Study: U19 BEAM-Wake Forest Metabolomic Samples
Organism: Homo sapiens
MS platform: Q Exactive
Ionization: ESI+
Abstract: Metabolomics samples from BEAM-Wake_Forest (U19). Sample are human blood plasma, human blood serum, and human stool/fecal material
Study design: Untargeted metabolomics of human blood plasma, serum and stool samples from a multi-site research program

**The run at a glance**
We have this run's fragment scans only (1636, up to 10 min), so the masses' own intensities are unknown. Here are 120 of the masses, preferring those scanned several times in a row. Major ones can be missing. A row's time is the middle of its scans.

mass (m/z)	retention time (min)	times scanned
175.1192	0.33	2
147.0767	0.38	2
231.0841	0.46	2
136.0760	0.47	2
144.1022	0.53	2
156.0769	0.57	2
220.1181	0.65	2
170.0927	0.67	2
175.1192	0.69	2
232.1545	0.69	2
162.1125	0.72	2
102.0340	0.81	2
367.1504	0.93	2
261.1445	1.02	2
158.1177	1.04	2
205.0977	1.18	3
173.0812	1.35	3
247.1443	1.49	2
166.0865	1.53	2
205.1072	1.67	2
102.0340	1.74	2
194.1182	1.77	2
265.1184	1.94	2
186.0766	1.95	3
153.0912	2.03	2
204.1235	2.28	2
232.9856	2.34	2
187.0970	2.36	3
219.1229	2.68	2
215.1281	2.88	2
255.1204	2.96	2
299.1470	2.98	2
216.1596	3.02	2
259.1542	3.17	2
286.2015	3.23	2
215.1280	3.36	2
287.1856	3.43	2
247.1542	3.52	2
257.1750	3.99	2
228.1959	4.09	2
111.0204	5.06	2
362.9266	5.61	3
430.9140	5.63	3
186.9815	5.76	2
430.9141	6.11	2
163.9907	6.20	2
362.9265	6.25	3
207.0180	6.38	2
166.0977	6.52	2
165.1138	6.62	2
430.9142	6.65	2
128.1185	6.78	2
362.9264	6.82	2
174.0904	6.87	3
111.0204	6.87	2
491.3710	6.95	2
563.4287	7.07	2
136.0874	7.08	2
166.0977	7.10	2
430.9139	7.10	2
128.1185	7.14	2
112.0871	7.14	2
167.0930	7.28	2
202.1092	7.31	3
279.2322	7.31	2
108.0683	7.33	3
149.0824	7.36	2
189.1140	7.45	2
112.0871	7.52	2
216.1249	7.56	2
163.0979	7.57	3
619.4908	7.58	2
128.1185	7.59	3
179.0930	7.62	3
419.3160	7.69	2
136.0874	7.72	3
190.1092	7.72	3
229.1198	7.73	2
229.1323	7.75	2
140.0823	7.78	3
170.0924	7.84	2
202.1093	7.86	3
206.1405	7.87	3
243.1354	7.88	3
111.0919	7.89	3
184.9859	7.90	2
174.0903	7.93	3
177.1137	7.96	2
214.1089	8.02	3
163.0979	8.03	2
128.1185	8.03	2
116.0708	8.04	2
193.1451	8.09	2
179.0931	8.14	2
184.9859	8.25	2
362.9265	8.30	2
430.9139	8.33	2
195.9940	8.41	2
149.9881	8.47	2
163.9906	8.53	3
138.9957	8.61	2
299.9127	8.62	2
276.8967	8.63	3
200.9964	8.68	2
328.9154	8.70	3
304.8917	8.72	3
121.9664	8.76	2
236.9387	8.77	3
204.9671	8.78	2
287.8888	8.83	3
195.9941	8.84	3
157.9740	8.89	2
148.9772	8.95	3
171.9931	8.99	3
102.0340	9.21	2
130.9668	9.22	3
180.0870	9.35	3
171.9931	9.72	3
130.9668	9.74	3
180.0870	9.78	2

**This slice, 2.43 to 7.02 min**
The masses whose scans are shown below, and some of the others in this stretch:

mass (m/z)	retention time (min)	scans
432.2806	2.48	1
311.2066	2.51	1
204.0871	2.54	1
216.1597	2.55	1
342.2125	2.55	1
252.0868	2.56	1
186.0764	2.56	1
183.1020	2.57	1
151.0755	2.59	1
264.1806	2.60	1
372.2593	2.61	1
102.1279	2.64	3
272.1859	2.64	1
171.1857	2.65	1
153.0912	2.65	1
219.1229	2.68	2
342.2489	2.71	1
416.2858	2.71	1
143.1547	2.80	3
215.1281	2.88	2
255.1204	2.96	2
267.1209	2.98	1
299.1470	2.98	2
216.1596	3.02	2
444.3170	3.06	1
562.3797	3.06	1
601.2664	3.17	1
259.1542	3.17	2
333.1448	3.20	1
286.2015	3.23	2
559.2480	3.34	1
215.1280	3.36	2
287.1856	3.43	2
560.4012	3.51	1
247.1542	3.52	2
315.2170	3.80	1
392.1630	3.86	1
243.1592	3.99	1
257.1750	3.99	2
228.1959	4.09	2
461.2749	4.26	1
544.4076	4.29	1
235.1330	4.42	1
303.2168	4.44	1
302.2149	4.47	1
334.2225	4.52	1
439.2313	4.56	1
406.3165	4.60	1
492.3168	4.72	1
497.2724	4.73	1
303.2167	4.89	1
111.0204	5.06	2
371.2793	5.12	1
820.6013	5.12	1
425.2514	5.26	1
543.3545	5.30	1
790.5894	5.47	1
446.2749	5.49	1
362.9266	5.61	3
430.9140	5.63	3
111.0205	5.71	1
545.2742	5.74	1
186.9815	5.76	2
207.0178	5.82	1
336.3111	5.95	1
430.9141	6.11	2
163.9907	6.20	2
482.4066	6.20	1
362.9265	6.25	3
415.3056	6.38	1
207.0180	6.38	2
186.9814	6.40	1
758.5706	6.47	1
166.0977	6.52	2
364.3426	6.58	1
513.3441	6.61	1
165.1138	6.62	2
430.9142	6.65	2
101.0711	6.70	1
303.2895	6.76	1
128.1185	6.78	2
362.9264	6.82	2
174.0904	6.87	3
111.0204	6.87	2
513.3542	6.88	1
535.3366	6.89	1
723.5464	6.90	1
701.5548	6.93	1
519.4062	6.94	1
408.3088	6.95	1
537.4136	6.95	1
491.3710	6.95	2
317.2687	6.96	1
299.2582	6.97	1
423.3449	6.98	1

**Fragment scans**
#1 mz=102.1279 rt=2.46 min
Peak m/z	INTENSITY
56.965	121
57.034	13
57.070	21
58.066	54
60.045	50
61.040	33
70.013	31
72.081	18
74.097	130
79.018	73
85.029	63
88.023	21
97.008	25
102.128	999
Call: Ion C6H16N+, likely [M+H]+ of C6H15N; structure open.

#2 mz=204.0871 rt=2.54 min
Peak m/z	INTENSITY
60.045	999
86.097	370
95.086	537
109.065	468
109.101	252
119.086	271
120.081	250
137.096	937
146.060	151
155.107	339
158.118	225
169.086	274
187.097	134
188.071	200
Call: Best ion formula, uncertain: C8H14NO5+.

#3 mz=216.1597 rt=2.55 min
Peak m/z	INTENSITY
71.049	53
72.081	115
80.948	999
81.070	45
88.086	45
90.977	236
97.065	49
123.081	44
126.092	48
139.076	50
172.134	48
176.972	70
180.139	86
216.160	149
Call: Ion formula C11H22NO3+; adduct and structure open. This scan alone may not settle the call. Much of the strong signal is not assigned to this ion.

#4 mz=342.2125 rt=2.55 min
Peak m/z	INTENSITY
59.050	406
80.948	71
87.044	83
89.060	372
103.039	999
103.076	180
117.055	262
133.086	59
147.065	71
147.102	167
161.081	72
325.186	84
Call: Ion C14H32NO8+, likely [M+NH4]+ of C14H28O8; structure open. Likely class: Carboxylic acids and derivatives.
Peak formulas, by exact mass: 59.050 = C3H7O+; 87.044 = C4H7O2+; 89.060 = C4H9O2+; 103.039 = C4H7O3+; 103.076 = C5H11O2+; 117.055 = C5H9O3+; 133.086 = C6H13O3+; 147.065 = C6H11O4+; 147.102 = C7H15O3+; 161.081 = C7H13O4+; 325.186 = C14H29O8+
Possible structures for C14H28O8 [M+NH4]+ (probability): COCCOCCOCCOCCOCCOCC(=O)OC, p=0.48; COCCOCCOCCOCCOCCOCCC(=O)O, p=0.04; something else, p=0.48

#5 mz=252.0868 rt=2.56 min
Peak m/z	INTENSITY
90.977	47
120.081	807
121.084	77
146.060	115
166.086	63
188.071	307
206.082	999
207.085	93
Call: Likely n-carboxyacetyl-d-phenylalanine, O=C(O)CC(=O)NC(Cc1ccccc1)C(=O)O (C12H13NO5, [M+H]+). Likely class: Carboxylic acids and derivatives.
Peak formulas, by exact mass: 120.081 = C8H10N+ phenylalanine immonium; 146.060 = C9H8NO+; 166.086 = C9H12NO2+ (piece *NC(Cc1ccccc1)C(=O)O); 188.071 = C11H10NO2+; 206.082 = C11H12NO3+
Possible structures for C12H13NO5 [M+H]+ (probability): n-carboxyacetyl-d-phenylalanine, O=C(O)CC(=O)NC(Cc1ccccc1)C(=O)O, p=0.75; something else, p=0.25

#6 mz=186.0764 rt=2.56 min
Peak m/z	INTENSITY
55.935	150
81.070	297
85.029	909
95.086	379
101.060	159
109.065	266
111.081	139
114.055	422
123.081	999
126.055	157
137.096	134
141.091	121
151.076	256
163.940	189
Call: Best ion formula, uncertain: C8H12NO4+. This spectrum alone may not be enough to confirm it.
Peak formulas, by exact mass: 81.070 = C6H9+; 85.029 = C4H5O2+; 95.086 = C7H11+; 101.060 = C5H9O2+; 109.065 = C7H9O+; 111.081 = C7H11O+; 114.055 = C5H8NO2+; 126.055 = C6H8NO2+

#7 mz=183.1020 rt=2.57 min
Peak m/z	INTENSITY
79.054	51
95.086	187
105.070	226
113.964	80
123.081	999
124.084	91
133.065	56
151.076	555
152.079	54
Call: Ion formula C10H15O3+; adduct and structure open. May be an in-source fragment.
Peak formulas, by exact mass: 79.054 = C6H7+; 95.086 = C7H11+; 105.070 = C8H9+; 123.081 = C8H11O+; 133.065 = C9H9O+; 151.076 = C9H11O2+

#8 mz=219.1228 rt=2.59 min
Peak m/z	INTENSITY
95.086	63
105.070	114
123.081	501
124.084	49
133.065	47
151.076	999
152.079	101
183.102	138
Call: Ion C10H19O5+, likely [M+H]+ of C10H18O5; structure open.
Peak formulas, by exact mass: 95.086 = C7H11+; 105.070 = C8H9+; 123.081 = C8H11O+; 133.065 = C9H9O+; 151.076 = C9H11O2+; 183.102 = C10H15O3+

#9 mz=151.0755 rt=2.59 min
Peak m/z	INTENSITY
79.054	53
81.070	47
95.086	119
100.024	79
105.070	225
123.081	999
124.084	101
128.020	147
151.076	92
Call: Ion formula C9H11O2+; adduct and structure open. May be an in-source fragment.
Peak formulas, by exact mass: 79.054 = C6H7+; 81.070 = C6H9+; 95.086 = C7H11+; 105.070 = C8H9+; 123.081 = C8H11O+; 151.076 = precursor

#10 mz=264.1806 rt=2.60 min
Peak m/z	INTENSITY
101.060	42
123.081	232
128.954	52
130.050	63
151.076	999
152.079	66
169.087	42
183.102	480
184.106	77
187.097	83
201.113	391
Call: Ion C12H26NO5+, likely [M+NH4]+ of C12H22O5; structure open.
Peak formulas, by exact mass: 101.060 = C5H9O2+; 123.081 = C8H11O+; 151.076 = C9H11O2+; 169.087 = C9H13O3+; 183.102 = C10H15O3+; 187.097 = C9H15O4+; 201.113 = C10H17O4+

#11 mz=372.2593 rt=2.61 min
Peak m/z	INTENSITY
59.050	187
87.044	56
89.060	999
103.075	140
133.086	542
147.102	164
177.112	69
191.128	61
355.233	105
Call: Ion C16H38NO8+, likely [M+NH4]+ of C16H34O8; structure open.
Peak formulas, by exact mass: 59.050 = C3H7O+; 87.044 = C4H7O2+; 89.060 = C4H9O2+; 103.075 = C5H11O2+; 133.086 = C6H13O3+; 147.102 = C7H15O3+; 177.112 = C8H17O4+; 191.128 = C9H19O4+; 355.233 = C16H35O8+
Possible structures for C16H34O8 [M+NH4]+ (probability): COCCOCCOCCOCCOCCOCCOCCOC, p=0.08; CC(O)COC(C)COCCOCCOCCOCCOCCO (in silico), p=0.06; OCCCOCCOCCOCCOCCOCCOCCCO, p=0.04; something else, p=0.82

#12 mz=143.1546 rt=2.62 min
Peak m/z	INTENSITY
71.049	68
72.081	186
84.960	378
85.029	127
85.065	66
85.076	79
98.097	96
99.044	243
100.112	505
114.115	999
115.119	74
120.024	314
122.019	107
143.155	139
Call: Ion C8H19N2+, likely [M+H]+ of C8H18N2; structure open.
Peak formulas, by exact mass: 72.081 = C4H10N+; 85.076 = C4H9N2+; 98.097 = C6H12N+; 100.112 = C6H14N+; 143.155 = precursor

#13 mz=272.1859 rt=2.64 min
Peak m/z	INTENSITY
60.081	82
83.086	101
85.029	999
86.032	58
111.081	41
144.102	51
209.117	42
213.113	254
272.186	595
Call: Fragments are those of a acylcarnitine. Mass fits CAR 7:1, C14H25NO4, as [M+H]+.
Peak formulas, by exact mass: 60.081 = C3H10N+; 83.086 = C6H11+; 85.029 = C4H5O2+; 111.081 = C7H11O+; 144.102 = C7H14NO2+; 209.117 = C12H17O3+; 213.113 = C11H17O4+; 272.186 = precursor

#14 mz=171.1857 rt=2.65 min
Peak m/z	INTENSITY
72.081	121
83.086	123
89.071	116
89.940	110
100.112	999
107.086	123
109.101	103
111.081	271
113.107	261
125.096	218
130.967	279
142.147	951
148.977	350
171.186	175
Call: Ion C10H23N2+, likely [M+H]+ of C10H22N2; structure open.
Peak formulas, by exact mass: 72.081 = C4H10N+; 83.086 = C6H11+; 100.112 = C6H14N+; 113.107 = C6H13N2+; 171.186 = precursor
Possible structures for C10H22N2 [M+H]+ (probability): N,N,N',N'-tetraethylethene-1,2-diamine, CCN(C=CN(CC)CC)CC, p=0.17; something else, p=0.83

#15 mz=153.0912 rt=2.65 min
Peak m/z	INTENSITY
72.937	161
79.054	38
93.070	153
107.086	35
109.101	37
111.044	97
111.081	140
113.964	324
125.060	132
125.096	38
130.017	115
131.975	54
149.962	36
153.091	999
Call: Ion C9H13O2+, likely [M+H]+ of C9H12O2; structure open.
Peak formulas, by exact mass: 79.054 = C6H7+; 93.070 = C7H9+; 107.086 = C8H11+; 109.101 = C8H13+; 111.044 = C6H7O2+; 111.081 = C7H11O+; 125.060 = C7H9O2+; 125.096 = C8H13O+; 153.091 = precursor
Possible structures for C9H12O2 [M+H]+ (probability): 2-Propenyl 2,4-hexadienoate, C=CCOC(=O)C=CC=CC, p=0.08; 4-(5-methyl-2-furanyl)-2-butanone, CC(=O)CCc1ccc(C)o1, p=0.03; something else, p=0.89

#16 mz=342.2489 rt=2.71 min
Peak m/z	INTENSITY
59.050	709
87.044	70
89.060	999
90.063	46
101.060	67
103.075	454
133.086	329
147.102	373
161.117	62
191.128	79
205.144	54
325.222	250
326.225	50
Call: Ion C15H36NO7+, likely [M+NH4]+ of C15H32O7; structure open. Likely class: Organooxygen compounds.
Peak formulas, by exact mass: 59.050 = C3H7O+; 87.044 = C4H7O2+; 89.060 = C4H9O2+; 101.060 = C5H9O2+; 103.075 = C5H11O2+; 133.086 = C6H13O3+; 147.102 = C7H15O3+; 161.117 = C8H17O3+; 325.222 = C15H33O7+
Possible structures for C15H32O7 [M+NH4]+ (probability): CCOCCOCCOCCOCCOCCOCCOC, p=0.11; COCCOCCCOCCOCCOCCOCCOC (in silico), p=0.08; OCCCOCCCOCCCOCCOCCOCCO (in silico), p=0.03; something else, p=0.78

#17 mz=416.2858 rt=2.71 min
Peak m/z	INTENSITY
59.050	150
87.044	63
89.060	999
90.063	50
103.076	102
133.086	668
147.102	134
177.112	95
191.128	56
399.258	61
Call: Ion C18H42NO9+, likely [M+NH4]+ of C18H38O9; structure open. Likely class: Organooxygen compounds.
Peak formulas, by exact mass: 59.050 = C3H7O+; 87.044 = C4H7O2+; 89.060 = C4H9O2+; 103.076 = C5H11O2+; 133.086 = C6H13O3+; 147.102 = C7H15O3+; 177.112 = C8H17O4+; 191.128 = C9H19O4+; 399.258 = C18H39O9+
Possible structures for C18H38O9 [M+NH4]+ (probability): CC(O)COC(C)COCCOCCOCCOCCOCCOCCO (in silico), p=0.13; COCCOCCOCCOCCOCCOCCOCCOCCCO, p=0.05; COCCOCCOCCOCCOCCOCCOCCOCCOC, p=0.05; CC(CO)OCC(C)OCCOCCOCCOCCOCCOCCO (in silico), p=0.03; something else, p=0.74

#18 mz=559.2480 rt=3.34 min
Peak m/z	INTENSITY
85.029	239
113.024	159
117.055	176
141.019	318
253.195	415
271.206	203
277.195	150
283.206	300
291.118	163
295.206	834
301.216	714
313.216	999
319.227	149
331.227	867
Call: Ranked ion formulas (unconfirmed): C37H35O5+ 0.66; C29H39N2O7S+ 0.11. If right, neutral C37H34O5, [M+H]+. Under C37H35O5+: assigned ions: 295.206 C21H27O+, 277.195 C21H25+, 253.195 C19H25+, 141.019 C6H5O4+, 117.055 C5H9O3+, 113.024 C5H5O3+, 85.029 C4H5O2+. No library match.

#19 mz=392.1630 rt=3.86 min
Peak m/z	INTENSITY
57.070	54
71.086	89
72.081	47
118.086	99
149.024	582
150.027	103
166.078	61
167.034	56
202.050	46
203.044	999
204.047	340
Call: By mass alone: 118.086 C5H12NO2+, 71.086 C5H11+, 57.070 C4H9+. Formula: undetermined. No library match.

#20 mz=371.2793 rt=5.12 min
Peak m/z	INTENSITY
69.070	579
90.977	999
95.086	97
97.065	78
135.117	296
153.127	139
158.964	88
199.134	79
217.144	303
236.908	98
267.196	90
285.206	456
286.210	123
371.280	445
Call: Ion C21H39O5+, likely [M+H]+ of C21H38O5; structure open. This scan alone may not settle the call.
Peak formulas, by exact mass: 69.070 = C5H9+; 95.086 = C7H11+; 97.065 = C6H9O+; 135.117 = C10H15+; 153.127 = C10H17O+; 199.134 = C11H19O3+; 217.144 = C11H21O4+; 267.196 = C16H27O3+; 285.206 = C16H29O4+; 371.280 = precursor

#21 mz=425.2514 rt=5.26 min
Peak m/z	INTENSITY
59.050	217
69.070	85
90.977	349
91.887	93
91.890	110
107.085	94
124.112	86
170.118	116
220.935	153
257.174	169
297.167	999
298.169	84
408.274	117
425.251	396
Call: By mass alone: 170.118 C9H16NO2+, 124.112 C8H14N+, 107.085 C8H11+, 69.070 C5H9+, 59.050 C3H7O+. Formula: undetermined. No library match.

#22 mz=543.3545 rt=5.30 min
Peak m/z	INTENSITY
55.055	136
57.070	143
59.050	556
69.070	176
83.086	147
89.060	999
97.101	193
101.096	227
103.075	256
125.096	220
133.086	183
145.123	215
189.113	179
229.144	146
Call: Best ion formula, uncertain: C26H53N2NaO6P+. This ion alone may not settle the call.
Peak formulas, by exact mass: 55.055 = C4H7+; 57.070 = C4H9+; 59.050 = C3H7O+; 69.070 = C5H9+; 83.086 = C6H11+; 97.101 = C7H13+; 101.096 = C6H13O+; 103.075 = C5H11O2+; 125.096 = C8H13O+; 145.123 = C8H17O2+

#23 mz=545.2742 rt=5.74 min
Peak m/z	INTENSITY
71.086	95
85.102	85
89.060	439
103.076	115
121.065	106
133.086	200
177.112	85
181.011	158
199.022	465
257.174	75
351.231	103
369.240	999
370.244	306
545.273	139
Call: By mass alone: 133.086 C6H13O3+, 121.065 C8H9O+, 103.076 C5H11O2+, 89.060 C4H9O2+, 85.102 C6H13+, 71.086 C5H11+. Commonly read as 133.086 (polyethylene glycol unit), 89.060 (polyethylene glycol unit), though other structures fit. Formula: undetermined. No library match.

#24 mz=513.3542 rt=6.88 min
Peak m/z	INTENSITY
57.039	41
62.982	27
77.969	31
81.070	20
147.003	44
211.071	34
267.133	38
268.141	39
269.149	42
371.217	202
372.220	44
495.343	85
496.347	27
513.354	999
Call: Best ion formula, uncertain: C27H49N2O7+. This scan alone may not settle the call.
Peak formulas, by exact mass: 81.070 = C6H9+; 147.003 = C3H3N2O5+; 211.071 = C9H11N2O4+; 267.133 = C13H19N2O4+; 371.217 = C18H31N2O6+; 495.343 = C27H47N2O6+; 513.354 = precursor

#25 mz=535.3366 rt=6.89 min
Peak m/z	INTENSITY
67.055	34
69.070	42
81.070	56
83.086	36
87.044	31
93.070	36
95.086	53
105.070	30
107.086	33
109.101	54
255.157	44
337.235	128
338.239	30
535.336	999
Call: Best ion formula, uncertain: C27H48N2NaO7+. This ion alone may not settle the call.
Peak formulas, by exact mass: 67.055 = C5H7+; 69.070 = C5H9+; 81.070 = C6H9+; 83.086 = C6H11+; 87.044 = C4H7O2+; 93.070 = C7H9+; 95.086 = C7H11+; 105.070 = C8H9+; 107.086 = C8H11+; 109.101 = C8H13+; 255.157 = C12H24NaO4+; 337.235 = C18H34NaO4+; 535.336 = precursor

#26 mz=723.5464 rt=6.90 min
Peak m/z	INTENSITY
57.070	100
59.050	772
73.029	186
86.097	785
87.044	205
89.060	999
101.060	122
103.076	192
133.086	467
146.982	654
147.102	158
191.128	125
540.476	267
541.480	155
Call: By mass alone: 147.102 C7H15O3+, 133.086 C6H13O3+, 103.076 C5H11O2+, 101.060 C5H9O2+, 89.060 C4H9O2+, 87.044 C4H7O2+, 86.097 C5H12N+, 73.029 C3H5O2+, 59.050 C3H7O+, 57.070 C4H9+. Commonly read as 133.086 (polyethylene glycol unit), 89.060 (polyethylene glycol unit), 86.097 (leucine or isoleucine immonium), though other structures fit. Formula: undetermined. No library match.

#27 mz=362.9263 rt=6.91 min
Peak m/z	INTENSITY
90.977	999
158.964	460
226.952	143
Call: Reads as salt cluster ion.

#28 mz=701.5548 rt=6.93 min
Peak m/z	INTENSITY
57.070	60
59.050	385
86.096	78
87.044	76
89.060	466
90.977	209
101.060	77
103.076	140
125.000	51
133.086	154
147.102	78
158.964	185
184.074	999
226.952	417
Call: By mass alone: 147.102 C7H15O3+, 133.086 C6H13O3+, 103.076 C5H11O2+, 101.060 C5H9O2+, 89.060 C4H9O2+, 87.044 C4H7O2+, 86.096 C5H12N+, 59.050 C3H7O+, 57.070 C4H9+. Commonly read as 133.086 (polyethylene glycol unit), 89.060 (polyethylene glycol unit), though other structures fit. Formula: undetermined. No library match.

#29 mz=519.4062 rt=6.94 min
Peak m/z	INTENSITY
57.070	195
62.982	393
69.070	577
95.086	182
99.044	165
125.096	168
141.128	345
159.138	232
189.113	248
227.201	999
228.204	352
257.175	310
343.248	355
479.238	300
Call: Best ion formula, uncertain: C32H55O5+. This scan alone may not settle the call.
Peak formulas, by exact mass: 57.070 = C4H9+; 69.070 = C5H9+; 95.086 = C7H11+; 99.044 = C5H7O2+; 125.096 = C8H13O+; 141.128 = C9H17O+; 159.138 = C9H19O2+; 189.113 = C9H17O4+; 227.201 = C14H27O2+; 257.175 = C14H25O4+; 343.248 = C19H35O5+

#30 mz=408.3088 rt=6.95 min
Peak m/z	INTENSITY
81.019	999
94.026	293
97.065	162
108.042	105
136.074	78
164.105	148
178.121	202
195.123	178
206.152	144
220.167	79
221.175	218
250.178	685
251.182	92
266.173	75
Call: By mass alone: 97.065 C6H9O+. Formula: undetermined. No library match.

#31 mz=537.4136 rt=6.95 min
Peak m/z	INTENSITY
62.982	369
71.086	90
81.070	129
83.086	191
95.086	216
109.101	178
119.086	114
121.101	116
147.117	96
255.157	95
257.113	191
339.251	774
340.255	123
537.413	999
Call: By mass alone: 147.117 C11H15+, 121.101 C9H13+, 119.086 C9H11+, 109.101 C8H13+, 95.086 C7H11+, 83.086 C6H11+, 81.070 C6H9+, 71.086 C5H11+. Formula: undetermined. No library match.

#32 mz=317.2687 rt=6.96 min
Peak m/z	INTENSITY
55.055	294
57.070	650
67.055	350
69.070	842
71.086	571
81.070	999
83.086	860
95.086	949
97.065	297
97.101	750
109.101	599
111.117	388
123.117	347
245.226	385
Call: Tentative: 9,10-Dihydroxystearic acid (C18H36O4, [M+H]+), CCCCCCCCC(O)C(O)CCCCCCCC(=O)O, or a close isomer. Chain, branch and double-bond positions are not determined. Compound class: Lipids and lipid-like molecules / Fatty Acyls.
Peak formulas, by exact mass: 55.055 = C4H7+; 57.070 = C4H9+; 67.055 = C5H7+; 69.070 = C5H9+; 71.086 = C5H11+; 81.070 = C6H9+; 83.086 = C6H11+; 95.086 = C7H11+; 97.101 = C7H13+; 109.101 = C8H13+

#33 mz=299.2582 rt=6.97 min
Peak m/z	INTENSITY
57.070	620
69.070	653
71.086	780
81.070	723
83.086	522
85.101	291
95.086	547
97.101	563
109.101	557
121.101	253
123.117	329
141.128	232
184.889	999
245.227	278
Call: Comes out with scan 32, and the two masses fit one molecule, C18H36O4, as [M+H]+ there and [M+H-H2O]+ here. That would make the ion C18H35O3+.
Peak formulas, by exact mass: 57.070 = C4H9+; 69.070 = C5H9+; 71.086 = C5H11+; 81.070 = C6H9+; 83.086 = C6H11+; 85.101 = C6H13+; 95.086 = C7H11+; 97.101 = C7H13+; 109.101 = C8H13+; 121.101 = C9H13+; 123.117 = C9H15+; 141.128 = C9H17O+; 245.227 = C18H29+

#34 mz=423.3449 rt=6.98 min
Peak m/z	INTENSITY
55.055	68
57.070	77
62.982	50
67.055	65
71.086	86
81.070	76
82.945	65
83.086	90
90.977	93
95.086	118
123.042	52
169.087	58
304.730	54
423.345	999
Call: Best ion formula, uncertain: C24H48NaO4+.
Peak formulas, by exact mass: 55.055 = C4H7+; 57.070 = C4H9+; 67.055 = C5H7+; 71.086 = C5H11+; 81.070 = C6H9+; 83.086 = C6H11+; 95.086 = C7H11+; 123.042 = C5H8NaO2+; 423.345 = precursor

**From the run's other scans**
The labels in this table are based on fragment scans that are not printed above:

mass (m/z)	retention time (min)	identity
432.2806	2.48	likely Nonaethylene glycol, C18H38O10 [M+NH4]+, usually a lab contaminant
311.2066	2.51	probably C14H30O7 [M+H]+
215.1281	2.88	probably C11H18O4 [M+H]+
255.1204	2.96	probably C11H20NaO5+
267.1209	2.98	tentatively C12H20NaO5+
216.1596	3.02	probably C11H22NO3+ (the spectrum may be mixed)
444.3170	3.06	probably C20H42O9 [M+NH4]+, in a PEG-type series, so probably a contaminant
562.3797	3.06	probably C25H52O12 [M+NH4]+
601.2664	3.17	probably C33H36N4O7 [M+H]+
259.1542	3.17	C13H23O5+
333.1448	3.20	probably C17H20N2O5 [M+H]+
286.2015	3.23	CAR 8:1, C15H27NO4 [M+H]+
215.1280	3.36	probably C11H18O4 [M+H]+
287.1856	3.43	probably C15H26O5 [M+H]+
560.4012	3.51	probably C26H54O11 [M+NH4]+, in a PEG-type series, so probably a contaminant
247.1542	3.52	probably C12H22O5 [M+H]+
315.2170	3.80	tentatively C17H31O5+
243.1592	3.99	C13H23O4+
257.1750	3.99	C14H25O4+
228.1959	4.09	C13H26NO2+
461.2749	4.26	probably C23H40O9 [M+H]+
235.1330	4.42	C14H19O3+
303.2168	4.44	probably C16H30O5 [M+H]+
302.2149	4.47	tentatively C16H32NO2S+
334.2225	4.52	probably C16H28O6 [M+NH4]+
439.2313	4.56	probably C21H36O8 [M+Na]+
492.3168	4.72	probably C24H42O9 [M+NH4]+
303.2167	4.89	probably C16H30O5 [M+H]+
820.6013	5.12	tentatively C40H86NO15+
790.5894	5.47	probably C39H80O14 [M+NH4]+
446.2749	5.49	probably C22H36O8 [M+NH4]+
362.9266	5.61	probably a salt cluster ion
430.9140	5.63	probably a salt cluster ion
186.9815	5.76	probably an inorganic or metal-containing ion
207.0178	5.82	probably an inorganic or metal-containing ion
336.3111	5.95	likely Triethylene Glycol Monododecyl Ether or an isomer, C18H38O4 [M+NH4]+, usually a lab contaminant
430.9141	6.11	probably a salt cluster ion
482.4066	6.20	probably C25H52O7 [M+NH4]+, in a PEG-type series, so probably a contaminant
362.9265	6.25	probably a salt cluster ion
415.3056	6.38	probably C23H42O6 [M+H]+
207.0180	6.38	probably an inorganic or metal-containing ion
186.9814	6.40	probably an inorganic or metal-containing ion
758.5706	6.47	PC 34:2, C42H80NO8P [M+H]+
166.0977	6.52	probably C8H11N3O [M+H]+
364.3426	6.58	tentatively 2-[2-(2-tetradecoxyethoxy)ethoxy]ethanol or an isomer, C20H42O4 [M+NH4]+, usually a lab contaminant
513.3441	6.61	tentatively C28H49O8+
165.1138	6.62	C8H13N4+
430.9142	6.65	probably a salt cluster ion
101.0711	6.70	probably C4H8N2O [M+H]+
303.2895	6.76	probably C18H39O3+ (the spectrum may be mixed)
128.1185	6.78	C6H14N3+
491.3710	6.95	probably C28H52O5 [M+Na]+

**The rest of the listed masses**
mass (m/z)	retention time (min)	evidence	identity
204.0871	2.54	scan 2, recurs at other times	tentatively C8H14NO5+ (perhaps background, or a peak's tail)
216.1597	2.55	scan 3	probably C11H22NO3+ (the spectrum may be mixed)
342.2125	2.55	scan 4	probably C14H28O8 [M+NH4]+
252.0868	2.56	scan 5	likely n-carboxyacetyl-d-phenylalanine, C12H13NO5 [M+H]+
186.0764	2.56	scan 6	tentatively C8H12NO4+
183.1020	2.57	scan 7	C10H15O3+
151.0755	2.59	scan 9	C9H11O2+
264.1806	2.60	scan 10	probably C12H22O5 [M+NH4]+
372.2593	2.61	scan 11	probably C16H34O8 [M+NH4]+
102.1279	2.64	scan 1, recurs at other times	probably C6H15N [M+H]+ (perhaps background, or a peak's tail)
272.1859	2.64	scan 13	CAR 7:1, C14H25NO4 [M+H]+
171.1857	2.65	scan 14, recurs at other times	probably C10H22N2 [M+H]+ (perhaps background, or a peak's tail)
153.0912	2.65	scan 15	probably C9H12O2 [M+H]+
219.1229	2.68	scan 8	probably C10H18O5 [M+H]+
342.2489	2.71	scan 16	probably C15H32O7 [M+NH4]+
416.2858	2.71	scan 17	probably C18H38O9 [M+NH4]+
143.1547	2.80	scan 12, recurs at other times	probably C8H18N2 [M+H]+ (perhaps background, or a peak's tail)
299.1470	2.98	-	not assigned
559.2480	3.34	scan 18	not assigned
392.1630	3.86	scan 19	not assigned
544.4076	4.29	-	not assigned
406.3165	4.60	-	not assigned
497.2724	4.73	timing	probably [M+Na]+ of the molecule that gives 492.3168 (C24H42O9)
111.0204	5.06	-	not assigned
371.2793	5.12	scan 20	probably C21H38O5 [M+H]+
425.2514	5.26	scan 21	not assigned
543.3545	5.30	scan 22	tentatively C26H53N2NaO6P+
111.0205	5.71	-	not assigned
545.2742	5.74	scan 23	not assigned
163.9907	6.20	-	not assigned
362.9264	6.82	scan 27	probably a salt cluster ion
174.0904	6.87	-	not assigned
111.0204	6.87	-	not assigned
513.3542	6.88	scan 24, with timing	tentatively C27H49N2O7+, though it may just be [M+2Na-H]+ of the molecule that gives 491.3710 (C28H52O5)
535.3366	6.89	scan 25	tentatively C27H48N2NaO7+
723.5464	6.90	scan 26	not assigned
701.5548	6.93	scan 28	not assigned
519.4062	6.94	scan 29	tentatively C32H55O5+
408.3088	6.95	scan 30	not assigned
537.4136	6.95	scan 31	not assigned
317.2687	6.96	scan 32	tentatively 9,10-Dihydroxystearic acid or an isomer, C18H36O4 [M+H]+
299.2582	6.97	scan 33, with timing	probably [M+H-H2O]+ of the molecule that gives 317.2687 (tentatively 9,10-Dihydroxystearic acid or an isomer)
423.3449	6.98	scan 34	tentatively C24H48NaO4+

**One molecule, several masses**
- At 4.72 min, 2 masses probably come from one molecule, C24H42O9: 492.3168 [M+NH4]+ and 497.2724 [M+Na]+.
- At 6.96 min, 2 masses probably come from one molecule, tentatively 9,10-Dihydroxystearic acid or an isomer (C18H36O4): 317.2687 [M+H]+ and 299.2582 [M+H-H2O]+.